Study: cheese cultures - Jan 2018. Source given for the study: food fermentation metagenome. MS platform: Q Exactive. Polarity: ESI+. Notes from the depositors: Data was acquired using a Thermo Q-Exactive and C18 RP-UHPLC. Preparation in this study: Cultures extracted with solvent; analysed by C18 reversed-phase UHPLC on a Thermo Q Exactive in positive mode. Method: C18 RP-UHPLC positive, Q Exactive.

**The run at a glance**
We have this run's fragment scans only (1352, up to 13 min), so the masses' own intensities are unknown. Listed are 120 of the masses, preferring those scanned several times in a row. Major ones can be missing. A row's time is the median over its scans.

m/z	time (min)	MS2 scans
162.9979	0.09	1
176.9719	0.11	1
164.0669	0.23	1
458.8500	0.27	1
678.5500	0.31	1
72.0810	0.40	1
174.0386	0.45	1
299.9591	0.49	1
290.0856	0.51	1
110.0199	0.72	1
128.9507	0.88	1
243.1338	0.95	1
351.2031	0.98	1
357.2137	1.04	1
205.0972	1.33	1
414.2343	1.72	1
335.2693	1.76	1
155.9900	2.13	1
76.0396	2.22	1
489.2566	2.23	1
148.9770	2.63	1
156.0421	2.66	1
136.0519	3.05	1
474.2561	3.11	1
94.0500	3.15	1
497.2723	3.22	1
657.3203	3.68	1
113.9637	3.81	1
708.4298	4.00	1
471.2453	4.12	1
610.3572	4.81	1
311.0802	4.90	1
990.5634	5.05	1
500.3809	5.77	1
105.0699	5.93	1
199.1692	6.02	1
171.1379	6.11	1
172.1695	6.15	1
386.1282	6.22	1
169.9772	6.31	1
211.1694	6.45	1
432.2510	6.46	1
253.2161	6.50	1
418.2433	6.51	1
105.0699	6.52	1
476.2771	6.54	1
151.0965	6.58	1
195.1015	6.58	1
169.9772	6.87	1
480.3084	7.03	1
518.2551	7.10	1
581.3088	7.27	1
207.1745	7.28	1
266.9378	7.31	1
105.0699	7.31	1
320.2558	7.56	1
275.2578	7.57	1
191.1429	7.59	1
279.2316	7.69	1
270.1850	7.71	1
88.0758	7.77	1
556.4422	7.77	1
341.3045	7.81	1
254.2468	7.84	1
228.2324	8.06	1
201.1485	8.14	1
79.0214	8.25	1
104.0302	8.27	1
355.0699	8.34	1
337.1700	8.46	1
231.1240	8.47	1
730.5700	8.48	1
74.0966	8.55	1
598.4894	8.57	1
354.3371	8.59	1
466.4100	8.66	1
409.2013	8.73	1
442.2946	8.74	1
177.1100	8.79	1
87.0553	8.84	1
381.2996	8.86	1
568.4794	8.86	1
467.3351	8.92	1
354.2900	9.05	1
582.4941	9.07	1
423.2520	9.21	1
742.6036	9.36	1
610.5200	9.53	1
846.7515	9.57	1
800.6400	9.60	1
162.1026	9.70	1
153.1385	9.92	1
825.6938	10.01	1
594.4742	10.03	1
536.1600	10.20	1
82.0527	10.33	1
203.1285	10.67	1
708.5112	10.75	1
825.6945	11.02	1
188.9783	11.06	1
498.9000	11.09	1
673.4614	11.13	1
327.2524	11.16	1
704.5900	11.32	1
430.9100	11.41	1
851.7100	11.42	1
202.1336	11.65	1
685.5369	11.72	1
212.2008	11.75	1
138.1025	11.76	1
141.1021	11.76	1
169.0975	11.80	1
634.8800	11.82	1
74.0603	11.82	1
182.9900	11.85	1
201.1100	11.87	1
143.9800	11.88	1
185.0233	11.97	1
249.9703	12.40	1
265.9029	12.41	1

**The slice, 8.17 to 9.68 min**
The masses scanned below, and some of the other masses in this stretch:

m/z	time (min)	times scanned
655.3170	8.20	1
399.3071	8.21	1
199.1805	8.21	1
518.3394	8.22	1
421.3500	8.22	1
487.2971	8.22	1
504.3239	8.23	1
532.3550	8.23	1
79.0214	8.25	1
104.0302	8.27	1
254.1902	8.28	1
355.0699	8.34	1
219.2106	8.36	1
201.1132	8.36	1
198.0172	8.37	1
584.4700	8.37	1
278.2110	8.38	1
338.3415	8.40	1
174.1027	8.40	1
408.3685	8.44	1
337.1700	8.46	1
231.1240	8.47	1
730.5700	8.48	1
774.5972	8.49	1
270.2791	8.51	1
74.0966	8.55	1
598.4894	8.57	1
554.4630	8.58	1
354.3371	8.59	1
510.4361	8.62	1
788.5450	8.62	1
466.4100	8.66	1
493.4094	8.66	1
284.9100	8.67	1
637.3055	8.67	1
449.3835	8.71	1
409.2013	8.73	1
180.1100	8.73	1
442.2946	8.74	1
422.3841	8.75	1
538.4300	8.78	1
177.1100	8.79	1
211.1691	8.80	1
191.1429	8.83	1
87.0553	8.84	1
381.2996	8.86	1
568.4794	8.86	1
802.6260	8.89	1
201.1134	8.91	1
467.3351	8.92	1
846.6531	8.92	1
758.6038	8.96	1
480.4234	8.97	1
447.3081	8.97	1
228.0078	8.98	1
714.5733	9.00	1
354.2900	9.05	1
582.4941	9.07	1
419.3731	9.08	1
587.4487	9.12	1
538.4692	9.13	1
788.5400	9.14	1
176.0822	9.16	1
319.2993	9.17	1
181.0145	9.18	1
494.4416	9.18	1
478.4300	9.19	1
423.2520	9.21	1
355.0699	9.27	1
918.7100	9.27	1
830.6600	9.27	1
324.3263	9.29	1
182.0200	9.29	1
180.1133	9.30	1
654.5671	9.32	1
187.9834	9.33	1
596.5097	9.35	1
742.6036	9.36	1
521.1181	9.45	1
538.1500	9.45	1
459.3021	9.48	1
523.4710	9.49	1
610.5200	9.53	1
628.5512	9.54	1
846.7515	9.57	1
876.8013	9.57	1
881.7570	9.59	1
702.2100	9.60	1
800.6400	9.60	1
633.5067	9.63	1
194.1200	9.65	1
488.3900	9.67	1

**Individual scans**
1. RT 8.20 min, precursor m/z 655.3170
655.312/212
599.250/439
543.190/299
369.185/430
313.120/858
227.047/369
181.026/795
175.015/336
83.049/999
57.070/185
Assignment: Ion formula probably C33H53O9P2+. (p = 0.66).
Peak formulas, by exact mass:
57.070 = C4H9+
83.049 = C5H7O+
175.015 = C6H8O4P+
181.026 = C5H10O5P+
227.047 = C10H12O4P+
313.120 = C15H22O5P+
543.190 = C25H37O9P2+ (C8H16 lost)
655.312 = C33H53O9P2+ precursor
Structure candidates for C33H52O9P2 [M+H]+, most likely first:
CC(C)(C)c1ccc(OP(=O)(O)OCC2(CO)COP(=O)(Oc3ccc(C(C)(C)C)cc3C(C)(C)C)OC2)c(C(C)(C)C)c1 (in silico), p=13%
other, p=87%

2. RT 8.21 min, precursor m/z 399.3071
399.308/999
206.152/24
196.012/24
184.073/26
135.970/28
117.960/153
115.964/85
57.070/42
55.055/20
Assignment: Ion formula probably C21H44NaO5+. This ion alone may not settle the call.

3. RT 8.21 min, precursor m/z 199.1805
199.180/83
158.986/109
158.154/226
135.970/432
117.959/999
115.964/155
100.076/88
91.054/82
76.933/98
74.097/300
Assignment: Ion formula probably C11H23N2O+. Some main peaks are unassigned, so the spectrum may be mixed.

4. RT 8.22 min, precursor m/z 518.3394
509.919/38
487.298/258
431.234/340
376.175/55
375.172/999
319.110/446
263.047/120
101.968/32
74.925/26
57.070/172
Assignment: Neutral losses: CH5N to 487.298. Candidate ion formulas, none certain: C30H49NO4P+, score 0.87. Top candidate: [M+H]+ of C30H48NO4P. Under C30H49NO4P+: peaks explained: 487.298 C29H44O4P+, 431.234 C25H36O4P+, 375.172 C21H28O4P+, 319.110 C17H20O4P+, 263.047 C13H12O4P+, 57.070 C4H9+. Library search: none.

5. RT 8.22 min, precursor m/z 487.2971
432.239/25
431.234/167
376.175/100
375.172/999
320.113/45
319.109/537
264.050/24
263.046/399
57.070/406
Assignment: Tentatively CC(C)(C)c1cc2c(c(C(C)(C)C)c1)OP(=O)(O)Oc1c(cc(C(C)(C)C)cc1C(C)(C)C)C2 (C29H43O4P, [M+H]+). (p = 0.53).
Peak formulas, by exact mass:
57.070 = C4H9+
263.046 = C13H12O4P+
319.109 = C17H20O4P+ (C12H24 lost)
375.172 = C21H28O4P+ (C8H16 lost)
431.234 = C25H36O4P+ (C4H8 lost)
Structure candidates for C29H43O4P [M+H]+, most likely first:
CC(C)(C)c1cc2c(c(C(C)(C)C)c1)OP(=O)(O)Oc1c(cc(C(C)(C)C)cc1C(C)(C)C)C2, p=53%
CC(C)(C)c1ccc2c(C(C)(C)C)c1Cc1c(C(C)(C)C)ccc(c1C(C)(C)C)OP(=O)(O)O2, p=4%
COP1(=O)Oc2c(cc(C(C)(C)C)cc2C(C)(C)C)-c2cc(C(C)(C)C)cc(C(C)(C)C)c2O1, p=4%
CC(C)(C)c1cc2c(c(C(C)(C)C)c1)Cc1c(cc(C(C)(C)C)cc1C(C)(C)C)OP(=O)(O)O2, p=4%
other, p=35%

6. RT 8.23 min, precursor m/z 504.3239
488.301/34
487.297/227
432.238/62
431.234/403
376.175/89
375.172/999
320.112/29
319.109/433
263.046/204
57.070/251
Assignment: Comes out with scan 5, and the two masses fit one molecule, C29H43O4P, as [M+H]+ there and [M+NH4]+ here. Tentatively CC(C)(C)c1cc2c(c(C(C)(C)C)c1)OP(=O)(O)Oc1c(cc(C(C)(C)C)cc1C(C)(C)C)C2 (C29H43O4P, [M+NH4]+). (p = 0.62).
Peak formulas, by exact mass:
57.070 = C4H9+
263.046 = C13H12O4P+
319.109 = C17H20O4P+ (C12H27N lost)
375.172 = C21H28O4P+ (C8H19N lost)
431.234 = C25H36O4P+ (C4H11N lost)
487.297 = C29H44O4P+ (NH3 lost)
Structure candidates for C29H43O4P [M+NH4]+, most likely first:
CC(C)(C)c1cc2c(c(C(C)(C)C)c1)OP(=O)(O)Oc1c(cc(C(C)(C)C)cc1C(C)(C)C)C2, p=62%
other, p=38%

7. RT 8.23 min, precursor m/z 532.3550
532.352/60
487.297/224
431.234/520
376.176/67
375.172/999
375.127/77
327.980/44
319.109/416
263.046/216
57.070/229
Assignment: Neutral losses: C2H7N to 487.297. Small ions: 57.070 C4H9+. Candidate ion formulas, none certain: C31H51NO4P+, score 0.33. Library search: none.

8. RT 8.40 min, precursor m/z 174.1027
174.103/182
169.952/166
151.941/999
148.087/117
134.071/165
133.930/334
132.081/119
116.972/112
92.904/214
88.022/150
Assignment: Ion formula probably C10H12N3+. This spectrum alone may not be enough to confirm it. Some main peaks are unassigned, so the spectrum may be mixed.

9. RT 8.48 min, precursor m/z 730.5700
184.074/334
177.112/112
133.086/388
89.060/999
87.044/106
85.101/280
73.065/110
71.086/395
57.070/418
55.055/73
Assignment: Small ions: 133.086 C6H13O3+, 89.060 C4H9O2+, 87.044 C4H7O2+, 85.101 C6H13+, 73.065 C4H9O+, 71.086 C5H11+, 57.070 C4H9+, 55.055 C4H7+. Formula: undetermined. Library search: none.

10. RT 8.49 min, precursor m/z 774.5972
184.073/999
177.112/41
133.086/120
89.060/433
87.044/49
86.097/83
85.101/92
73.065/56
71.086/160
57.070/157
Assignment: Fragments are those of a phosphatidylcholine. Mass fits PC 35:1, C43H84NO8P, as [M+H]+. Sum composition; the individual chains are not resolved.
Peak formulas, by exact mass:
57.070 = C4H9+
71.086 = C5H11+
73.065 = C4H9O+
85.101 = C6H13+
86.097 = C5H12N+
87.044 = C4H7O2+
184.073 = C5H15NO4P+

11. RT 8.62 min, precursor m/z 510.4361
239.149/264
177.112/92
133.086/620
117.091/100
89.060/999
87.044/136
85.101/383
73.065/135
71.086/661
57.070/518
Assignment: Tentatively CCCCCCCCCCCCCCCOCCOCCOCCOCCOCCOCCO or a related isomer (C27H56O7, [M+NH4]+). (p = 0.52).
Peak formulas, by exact mass:
57.070 = C4H9+
71.086 = C5H11+
73.065 = C4H9O+
85.101 = C6H13+
87.044 = C4H7O2+
117.091 = C6H13O2+
239.149 = C10H23O6+
Structure candidates for C27H56O7 [M+NH4]+, most likely first:
CCCCCCCCCCCCCCCOCCOCCOCCOCCOCCOCCO, p=37%
other, p=63%

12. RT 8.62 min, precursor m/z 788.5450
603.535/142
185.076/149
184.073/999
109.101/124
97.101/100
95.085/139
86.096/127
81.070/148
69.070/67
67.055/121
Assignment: Probably PS 36:2, C42H78NO10P, as [M+H]+. (p = 0.82).
Peak formulas, by exact mass:
67.055 = C5H7+
69.070 = C5H9+
81.070 = C6H9+
86.096 = C5H12N+
95.085 = C7H11+
97.101 = C7H13+
109.101 = C8H13+
184.073 = C5H15NO4P+
603.535 = C39H71O4+ (C3H8NO6P lost)

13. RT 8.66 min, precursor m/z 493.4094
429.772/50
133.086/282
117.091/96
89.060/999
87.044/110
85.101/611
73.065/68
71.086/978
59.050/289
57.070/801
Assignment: Appears at about the same time as scan 11, and together they fit one molecule, C27H56O7, as [M+NH4]+ there and [M+H]+ here. So this ion is probably C27H57O7+.
Peak formulas, by exact mass:
57.070 = C4H9+
59.050 = C3H7O+
71.086 = C5H11+
73.065 = C4H9O+
85.101 = C6H13+
87.044 = C4H7O2+
117.091 = C6H13O2+

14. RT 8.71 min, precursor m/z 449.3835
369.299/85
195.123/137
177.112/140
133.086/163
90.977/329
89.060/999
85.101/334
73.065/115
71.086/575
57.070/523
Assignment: Tentatively CCCCCCCCCCCCCCCOCCOCCOCCOCCOCCO or a related isomer (C25H52O6, [M+H]+). (p = 0.60). Likely class: Organooxygen compounds.
Peak formulas, by exact mass:
57.070 = C4H9+
71.086 = C5H11+
73.065 = C4H9O+
85.101 = C6H13+
195.123 = C8H19O5+
369.299 = C22H41O4+

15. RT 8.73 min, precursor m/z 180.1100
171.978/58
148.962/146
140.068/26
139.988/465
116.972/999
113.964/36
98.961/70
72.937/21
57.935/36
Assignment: Likely inorganic or metal-containing ion. (p = 0.80)

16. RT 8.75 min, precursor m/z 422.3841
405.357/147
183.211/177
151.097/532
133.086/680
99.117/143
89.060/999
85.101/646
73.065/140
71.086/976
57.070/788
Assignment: Ion C23H52NO5+, likely [M+NH4]+ of C23H48O5; structure open. (p = 0.88). Likely class: Organooxygen compounds.
Peak formulas, by exact mass:
57.070 = C4H9+
71.086 = C5H11+
73.065 = C4H9O+
85.101 = C6H13+
99.117 = C7H15+
151.097 = C6H15O4+
183.211 = C13H27+
405.357 = C23H49O5+ (NH3 lost)

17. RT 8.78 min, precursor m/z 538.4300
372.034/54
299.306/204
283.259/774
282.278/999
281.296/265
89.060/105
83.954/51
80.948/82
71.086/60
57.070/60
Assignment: Ion formula probably C28H60NO8+.

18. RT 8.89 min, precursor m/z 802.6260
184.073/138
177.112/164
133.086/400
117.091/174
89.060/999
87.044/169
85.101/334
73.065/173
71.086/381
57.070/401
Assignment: Ion formula probably C41H88NO13+. (p = 0.67).
Peak formulas, by exact mass:
57.070 = C4H9+
71.086 = C5H11+
73.065 = C4H9O+
85.101 = C6H13+
87.044 = C4H7O2+
89.060 = C4H9O2+
117.091 = C6H13O2+
133.086 = C6H13O3+
177.112 = C8H17O4+
Structure candidates for C41H84O13 [M+NH4]+, most likely first:
CCCCCCCCCCCCCOCCOCCOCCOCCOCCOCCOCCOCCOCCOCCOCCOCCOCCCC, p=15%
CCCCCCCCCCCCCCCCCOCCOCCOCCOCCOCCOCCOCCOCCOCCOCCOCCOCCO, p=8%
other, p=77%

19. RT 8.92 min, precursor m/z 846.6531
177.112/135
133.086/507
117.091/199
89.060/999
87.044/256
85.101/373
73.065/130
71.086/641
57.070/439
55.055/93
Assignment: Ion C43H92NO14+, likely [M+NH4]+ of C43H88O14; structure open. (p = 0.73).
Peak formulas, by exact mass:
55.055 = C4H7+
57.070 = C4H9+
71.086 = C5H11+
73.065 = C4H9O+
85.101 = C6H13+
87.044 = C4H7O2+
89.060 = C4H9O2+
117.091 = C6H13O2+
133.086 = C6H13O3+
177.112 = C8H17O4+

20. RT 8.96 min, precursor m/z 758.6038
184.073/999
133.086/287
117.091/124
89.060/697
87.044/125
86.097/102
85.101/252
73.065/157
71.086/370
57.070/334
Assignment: Formula only (level 4): ion C43H85NO7P+; adduct uncertain.
Peak formulas, by exact mass:
57.070 = C4H9+
71.086 = C5H11+
73.065 = C4H9O+
85.101 = C6H13+
86.097 = C5H12N+
87.044 = C4H7O2+
117.091 = C6H13O2+
184.073 = C5H15NO4P+

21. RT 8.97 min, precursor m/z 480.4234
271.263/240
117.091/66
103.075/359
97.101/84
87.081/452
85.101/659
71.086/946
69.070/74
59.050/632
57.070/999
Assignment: Ion C26H58NO6+, likely [M+NH4]+ of C26H54O6; structure open. (p = 0.82).
Peak formulas, by exact mass:
57.070 = C4H9+
59.050 = C3H7O+
69.070 = C5H9+
71.086 = C5H11+
85.101 = C6H13+
87.081 = C5H11O+
97.101 = C7H13+
103.075 = C5H11O2+
117.091 = C6H13O2+
Structure candidates for C26H54O6 [M+NH4]+, most likely first:
CCCCCCCCCCCCOCCOCC(C)OCC(C)OCC(C)OCC(C)O (in silico), p=12%
other, p=88%

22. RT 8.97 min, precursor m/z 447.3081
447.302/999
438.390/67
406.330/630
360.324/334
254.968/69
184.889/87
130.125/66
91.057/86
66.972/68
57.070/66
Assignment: Small ions: 57.070 C4H9+. Formula: undetermined. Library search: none.

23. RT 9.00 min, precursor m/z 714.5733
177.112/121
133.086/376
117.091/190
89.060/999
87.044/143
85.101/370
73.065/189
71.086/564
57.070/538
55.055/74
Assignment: Tentatively CCCCCCCCCCCCCCCCCOCCOCCOCCOCCOCCOCCOCCOCCOCCOCCO or a related isomer (C37H76O11, [M+NH4]+). (p = 0.51).
Peak formulas, by exact mass:
55.055 = C4H7+
57.070 = C4H9+
71.086 = C5H11+
73.065 = C4H9O+
85.101 = C6H13+
87.044 = C4H7O2+
117.091 = C6H13O2+

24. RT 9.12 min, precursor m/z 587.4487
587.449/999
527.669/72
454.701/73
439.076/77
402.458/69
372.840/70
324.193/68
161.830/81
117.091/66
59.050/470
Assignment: Tentatively CCCCCCCCCCCCCCCCOCC(C)OCCOCCOCCOCCOCCOCCO or a related isomer (C31H64O8, [M+Na]+). This ion alone may not settle the call. (p = 0.51).
Peak formulas, by exact mass:
59.050 = C3H7O+
117.091 = C6H13O2+
587.449 = C31H64NaO8+ precursor

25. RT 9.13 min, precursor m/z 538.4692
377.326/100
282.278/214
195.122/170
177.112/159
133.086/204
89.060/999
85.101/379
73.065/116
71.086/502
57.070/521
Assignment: Tentatively CCCCCCCCCCCCCCCCCOCCOCCOCCOCCOCCOCCO or a related isomer (C29H60O7, [M+NH4]+). (p = 0.57). Likely class: Organooxygen compounds.
Peak formulas, by exact mass:
57.070 = C4H9+
71.086 = C5H11+
73.065 = C4H9O+
85.101 = C6H13+
195.122 = C8H19O5+
377.326 = C21H45O5+ (C8H19NO2 lost)

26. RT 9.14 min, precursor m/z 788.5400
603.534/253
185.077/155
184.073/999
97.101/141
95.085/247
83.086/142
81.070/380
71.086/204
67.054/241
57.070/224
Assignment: Ion C42H79NO10P+, likely [M+H]+ of C42H78NO10P; structure open. (p = 0.95).
Peak formulas, by exact mass:
57.070 = C4H9+
67.054 = C5H7+
71.086 = C5H11+
81.070 = C6H9+
83.086 = C6H11+
95.085 = C7H11+
97.101 = C7H13+
184.073 = C5H15NO4P+
603.534 = C39H71O4+ (C3H8NO6P lost)

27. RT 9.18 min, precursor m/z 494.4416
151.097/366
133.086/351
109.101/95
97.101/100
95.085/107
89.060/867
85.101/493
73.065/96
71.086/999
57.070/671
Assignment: Tentatively CCCCCCCCCCCCCCCCCOCCOCCOCCOCCOCCO or a related isomer (C27H56O6, [M+NH4]+). (p = 0.52).
Peak formulas, by exact mass:
57.070 = C4H9+
71.086 = C5H11+
73.065 = C4H9O+
85.101 = C6H13+
95.085 = C7H11+
97.101 = C7H13+
109.101 = C8H13+
151.097 = C6H15O4+
Structure candidates for C27H56O6 [M+NH4]+, most likely first:
CCCCCCCCCCCCCCCCCOCCOCCOCCOCCOCCO, p=8%
CCCCCCCCCCCCCCOCC(C)OCC(C)OCC(C)OCCOCCO, p=3%
other, p=89%

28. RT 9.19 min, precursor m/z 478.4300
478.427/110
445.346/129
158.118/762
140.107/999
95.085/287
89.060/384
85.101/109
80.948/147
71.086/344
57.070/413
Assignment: Small ions: 158.118 C8H16NO2+, 140.107 C8H14NO+, 95.085 C7H11+, 89.060 C4H9O2+, 85.101 C6H13+, 71.086 C5H11+, 57.070 C4H9+. Formula: undetermined. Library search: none.

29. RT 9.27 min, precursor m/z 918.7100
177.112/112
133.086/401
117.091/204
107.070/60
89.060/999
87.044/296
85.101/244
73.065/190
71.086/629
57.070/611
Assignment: Small ions: 133.086 C6H13O3+, 117.091 C6H13O2+, 107.070 C4H11O3+, 89.060 C4H9O2+, 87.044 C4H7O2+, 85.101 C6H13+, 73.065 C4H9O+, 71.086 C5H11+, 57.070 C4H9+. Formula: undetermined. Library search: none.

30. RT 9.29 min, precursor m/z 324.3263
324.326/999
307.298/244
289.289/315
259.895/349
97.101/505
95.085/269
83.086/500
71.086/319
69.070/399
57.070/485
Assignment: Probably FA 21:1 amide, C21H41NO, as [M+H]+. (p = 0.71).
Peak formulas, by exact mass:
57.070 = C4H9+
69.070 = C5H9+
71.086 = C5H11+
83.086 = C6H11+
95.085 = C7H11+
97.101 = C7H13+
289.289 = C21H37+ (H2O + NH3 lost)
324.326 = C21H42NO+ precursor

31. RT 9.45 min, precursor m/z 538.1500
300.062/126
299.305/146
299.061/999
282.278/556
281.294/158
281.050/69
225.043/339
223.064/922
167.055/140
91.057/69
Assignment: Likely siloxane background ion. (p = 0.95)

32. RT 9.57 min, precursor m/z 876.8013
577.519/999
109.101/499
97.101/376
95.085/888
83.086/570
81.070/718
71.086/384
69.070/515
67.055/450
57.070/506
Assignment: Lipid: TG 52:2 (C55H102O6, [M+NH4]+). Sum composition; the individual chains are not resolved.
Peak formulas, by exact mass:
57.070 = C4H9+
67.055 = C5H7+
69.070 = C5H9+
71.086 = C5H11+
81.070 = C6H9+
83.086 = C6H11+
95.085 = C7H11+
97.101 = C7H13+
109.101 = C8H13+
577.519 = C37H69O4+

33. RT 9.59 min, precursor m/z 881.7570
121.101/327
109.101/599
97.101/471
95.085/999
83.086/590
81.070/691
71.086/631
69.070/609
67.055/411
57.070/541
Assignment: Appears at about the same time as scan 32, and together they fit one molecule, C55H102O6, as [M+NH4]+ there and [M+Na]+ here. That would make the ion C55H102NaO6+.
Peak formulas, by exact mass:
57.070 = C4H9+
67.055 = C5H7+
69.070 = C5H9+
71.086 = C5H11+
81.070 = C6H9+
83.086 = C6H11+
95.085 = C7H11+
97.101 = C7H13+
109.101 = C8H13+
121.101 = C9H13+

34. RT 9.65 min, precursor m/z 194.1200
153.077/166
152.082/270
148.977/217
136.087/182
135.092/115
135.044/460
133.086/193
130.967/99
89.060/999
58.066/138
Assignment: Small ions: 89.060 C4H9O2+, 58.066 C3H8N+. Formula: undetermined. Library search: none.

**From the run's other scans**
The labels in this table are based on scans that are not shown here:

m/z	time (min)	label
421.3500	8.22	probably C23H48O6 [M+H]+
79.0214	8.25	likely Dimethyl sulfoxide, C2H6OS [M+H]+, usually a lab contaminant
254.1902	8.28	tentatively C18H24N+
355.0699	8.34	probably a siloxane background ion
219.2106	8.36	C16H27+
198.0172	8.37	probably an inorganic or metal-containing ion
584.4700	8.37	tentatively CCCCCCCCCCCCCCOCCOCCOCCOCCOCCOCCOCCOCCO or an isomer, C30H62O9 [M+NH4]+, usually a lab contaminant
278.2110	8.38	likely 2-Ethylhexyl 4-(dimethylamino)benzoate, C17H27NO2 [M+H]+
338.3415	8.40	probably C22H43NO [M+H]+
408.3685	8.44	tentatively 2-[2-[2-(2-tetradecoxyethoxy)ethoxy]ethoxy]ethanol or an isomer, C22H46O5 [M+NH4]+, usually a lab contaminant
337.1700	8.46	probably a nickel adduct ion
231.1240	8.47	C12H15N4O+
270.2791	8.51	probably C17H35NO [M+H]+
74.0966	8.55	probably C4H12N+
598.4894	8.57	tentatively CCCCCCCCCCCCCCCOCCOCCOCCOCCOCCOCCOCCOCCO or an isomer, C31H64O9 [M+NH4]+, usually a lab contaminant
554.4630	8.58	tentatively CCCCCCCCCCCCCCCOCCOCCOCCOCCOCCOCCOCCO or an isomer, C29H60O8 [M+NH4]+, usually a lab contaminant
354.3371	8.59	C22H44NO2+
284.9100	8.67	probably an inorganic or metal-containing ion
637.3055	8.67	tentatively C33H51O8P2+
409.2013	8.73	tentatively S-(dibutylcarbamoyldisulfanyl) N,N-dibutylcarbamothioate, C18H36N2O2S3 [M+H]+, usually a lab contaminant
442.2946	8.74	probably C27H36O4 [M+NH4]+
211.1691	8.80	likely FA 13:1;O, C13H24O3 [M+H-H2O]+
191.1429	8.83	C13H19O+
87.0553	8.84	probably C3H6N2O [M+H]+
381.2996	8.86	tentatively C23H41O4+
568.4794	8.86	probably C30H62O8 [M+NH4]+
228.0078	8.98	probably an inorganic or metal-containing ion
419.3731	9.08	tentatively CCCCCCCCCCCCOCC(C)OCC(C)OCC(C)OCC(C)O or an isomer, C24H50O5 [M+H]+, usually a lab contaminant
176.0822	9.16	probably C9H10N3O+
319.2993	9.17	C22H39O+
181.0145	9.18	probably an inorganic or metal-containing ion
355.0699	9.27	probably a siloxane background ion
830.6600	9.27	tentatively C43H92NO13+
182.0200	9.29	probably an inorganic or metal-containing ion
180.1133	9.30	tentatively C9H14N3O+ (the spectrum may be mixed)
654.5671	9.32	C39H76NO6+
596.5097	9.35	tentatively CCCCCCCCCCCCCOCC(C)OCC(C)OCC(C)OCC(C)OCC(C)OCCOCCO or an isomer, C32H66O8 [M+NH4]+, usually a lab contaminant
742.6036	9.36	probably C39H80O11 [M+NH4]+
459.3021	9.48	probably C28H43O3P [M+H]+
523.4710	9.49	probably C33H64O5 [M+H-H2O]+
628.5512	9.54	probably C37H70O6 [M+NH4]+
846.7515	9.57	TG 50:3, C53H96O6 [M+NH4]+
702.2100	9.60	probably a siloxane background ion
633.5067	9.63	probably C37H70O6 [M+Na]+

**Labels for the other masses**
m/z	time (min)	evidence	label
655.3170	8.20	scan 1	tentatively C33H53O9P2+
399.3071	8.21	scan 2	tentatively C21H44NaO5+
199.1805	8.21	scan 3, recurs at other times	tentatively C11H23N2O+ (the spectrum may be mixed) (perhaps background, or a peak's tail)
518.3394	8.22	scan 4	no label
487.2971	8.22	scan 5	tentatively CC(C)(C)c1cc2c(c(C(C)(C)C)c1)OP(=O)(O)Oc1c(cc(C(C)(C)C)cc1C(C)(C)C)C2, C29H43O4P [M+H]+, usually a lab contaminant
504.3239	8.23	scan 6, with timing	probably [M+NH4]+ of the molecule that gives 487.2971 (C29H43O4P), usually a lab contaminant
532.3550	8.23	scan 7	no label
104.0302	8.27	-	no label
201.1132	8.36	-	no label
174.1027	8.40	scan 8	tentatively C10H12N3+ (the spectrum may be mixed)
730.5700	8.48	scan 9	no label
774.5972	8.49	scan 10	PC 35:1, C43H84NO8P [M+H]+
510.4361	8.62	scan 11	tentatively CCCCCCCCCCCCCCCOCCOCCOCCOCCOCCOCCO or an isomer, C27H56O7 [M+NH4]+, usually a lab contaminant
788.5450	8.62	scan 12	likely PS 36:2, C42H78NO10P [M+H]+
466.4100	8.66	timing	probably [M+NH4]+ of the molecule that gives 449.3835 (tentatively CCCCCCCCCCCCCCCOCCOCCOCCOCCOCCO or an isomer), usually a lab contaminant
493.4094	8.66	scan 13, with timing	probably [M+H]+ of the molecule that gives 510.4361 (tentatively CCCCCCCCCCCCCCCOCCOCCOCCOCCOCCOCCO or an isomer), usually a lab contaminant
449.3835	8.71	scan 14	tentatively CCCCCCCCCCCCCCCOCCOCCOCCOCCOCCO or an isomer, C25H52O6 [M+H]+, usually a lab contaminant
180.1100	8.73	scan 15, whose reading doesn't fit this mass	no label
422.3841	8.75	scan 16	probably C23H48O5 [M+NH4]+, in a PEG-type series, so probably a contaminant
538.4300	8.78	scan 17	tentatively C28H60NO8+
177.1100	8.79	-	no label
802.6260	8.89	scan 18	tentatively C41H88NO13+
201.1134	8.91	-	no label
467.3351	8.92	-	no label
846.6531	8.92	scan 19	probably C43H88O14 [M+NH4]+
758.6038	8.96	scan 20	C43H85NO7P+
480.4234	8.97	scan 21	probably C26H54O6 [M+NH4]+
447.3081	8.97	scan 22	no label
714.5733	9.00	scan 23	tentatively CCCCCCCCCCCCCCCCCOCCOCCOCCOCCOCCOCCOCCOCCOCCOCCO or an isomer, C37H76O11 [M+NH4]+, usually a lab contaminant
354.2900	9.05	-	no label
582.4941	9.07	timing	probably [M+NH4]+ of the molecule that gives 587.4487 (tentatively CCCCCCCCCCCCCCCCOCC(C)OCCOCCOCCOCCOCCOCCO or an isomer), usually a lab contaminant
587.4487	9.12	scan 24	tentatively CCCCCCCCCCCCCCCCOCC(C)OCCOCCOCCOCCOCCOCCO or an isomer, C31H64O8 [M+Na]+, usually a lab contaminant
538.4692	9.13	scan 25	tentatively CCCCCCCCCCCCCCCCCOCCOCCOCCOCCOCCOCCO or an isomer, C29H60O7 [M+NH4]+, usually a lab contaminant
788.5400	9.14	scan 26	probably C42H78NO10P [M+H]+
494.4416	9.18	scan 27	tentatively CCCCCCCCCCCCCCCCCOCCOCCOCCOCCOCCO or an isomer, C27H56O6 [M+NH4]+, usually a lab contaminant
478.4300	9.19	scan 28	no label
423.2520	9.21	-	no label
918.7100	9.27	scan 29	no label
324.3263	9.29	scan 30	likely FA 21:1 amide, C21H41NO [M+H]+
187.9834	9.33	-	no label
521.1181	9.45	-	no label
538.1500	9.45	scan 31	probably a siloxane background ion
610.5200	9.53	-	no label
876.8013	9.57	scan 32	TG 52:2, C55H102O6 [M+NH4]+
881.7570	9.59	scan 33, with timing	probably [M+Na]+ of the molecule that gives 876.8013 (TG 52:2)
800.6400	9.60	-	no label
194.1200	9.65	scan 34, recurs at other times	no label (perhaps background, or a peak's tail)
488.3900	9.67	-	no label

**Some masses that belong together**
- At 8.22 min, 2 masses probably come from one molecule, tentatively CC(C)(C)c1cc2c(c(C(C)(C)C)c1)OP(=O)(O)Oc1c(cc(C(C)(C)C)cc1C(C)(C)C)C2 (C29H43O4P), usually a lab contaminant: 487.2971 [M+H]+ and 504.3239 [M+NH4]+.
- At 8.62 min, 2 masses probably come from one molecule, tentatively CCCCCCCCCCCCCCCOCCOCCOCCOCCOCCOCCO or an isomer (C27H56O7), usually a lab contaminant: 510.4361 [M+NH4]+ and 493.4094 [M+H]+.
- At 8.71 min, 2 masses probably come from one molecule, tentatively CCCCCCCCCCCCCCCOCCOCCOCCOCCOCCO or an isomer (C25H52O6), usually a lab contaminant: 449.3835 [M+H]+ and 466.4100 [M+NH4]+.
- At 9.12 min, 2 masses probably come from one molecule, tentatively CCCCCCCCCCCCCCCCOCC(C)OCCOCCOCCOCCOCCOCCO or an isomer (C31H64O8), usually a lab contaminant: 587.4487 [M+Na]+ and 582.4941 [M+NH4]+.
- At 9.57 min, 2 masses probably come from one molecule, TG 52:2 (C55H102O6): 876.8013 [M+NH4]+ and 881.7570 [M+Na]+.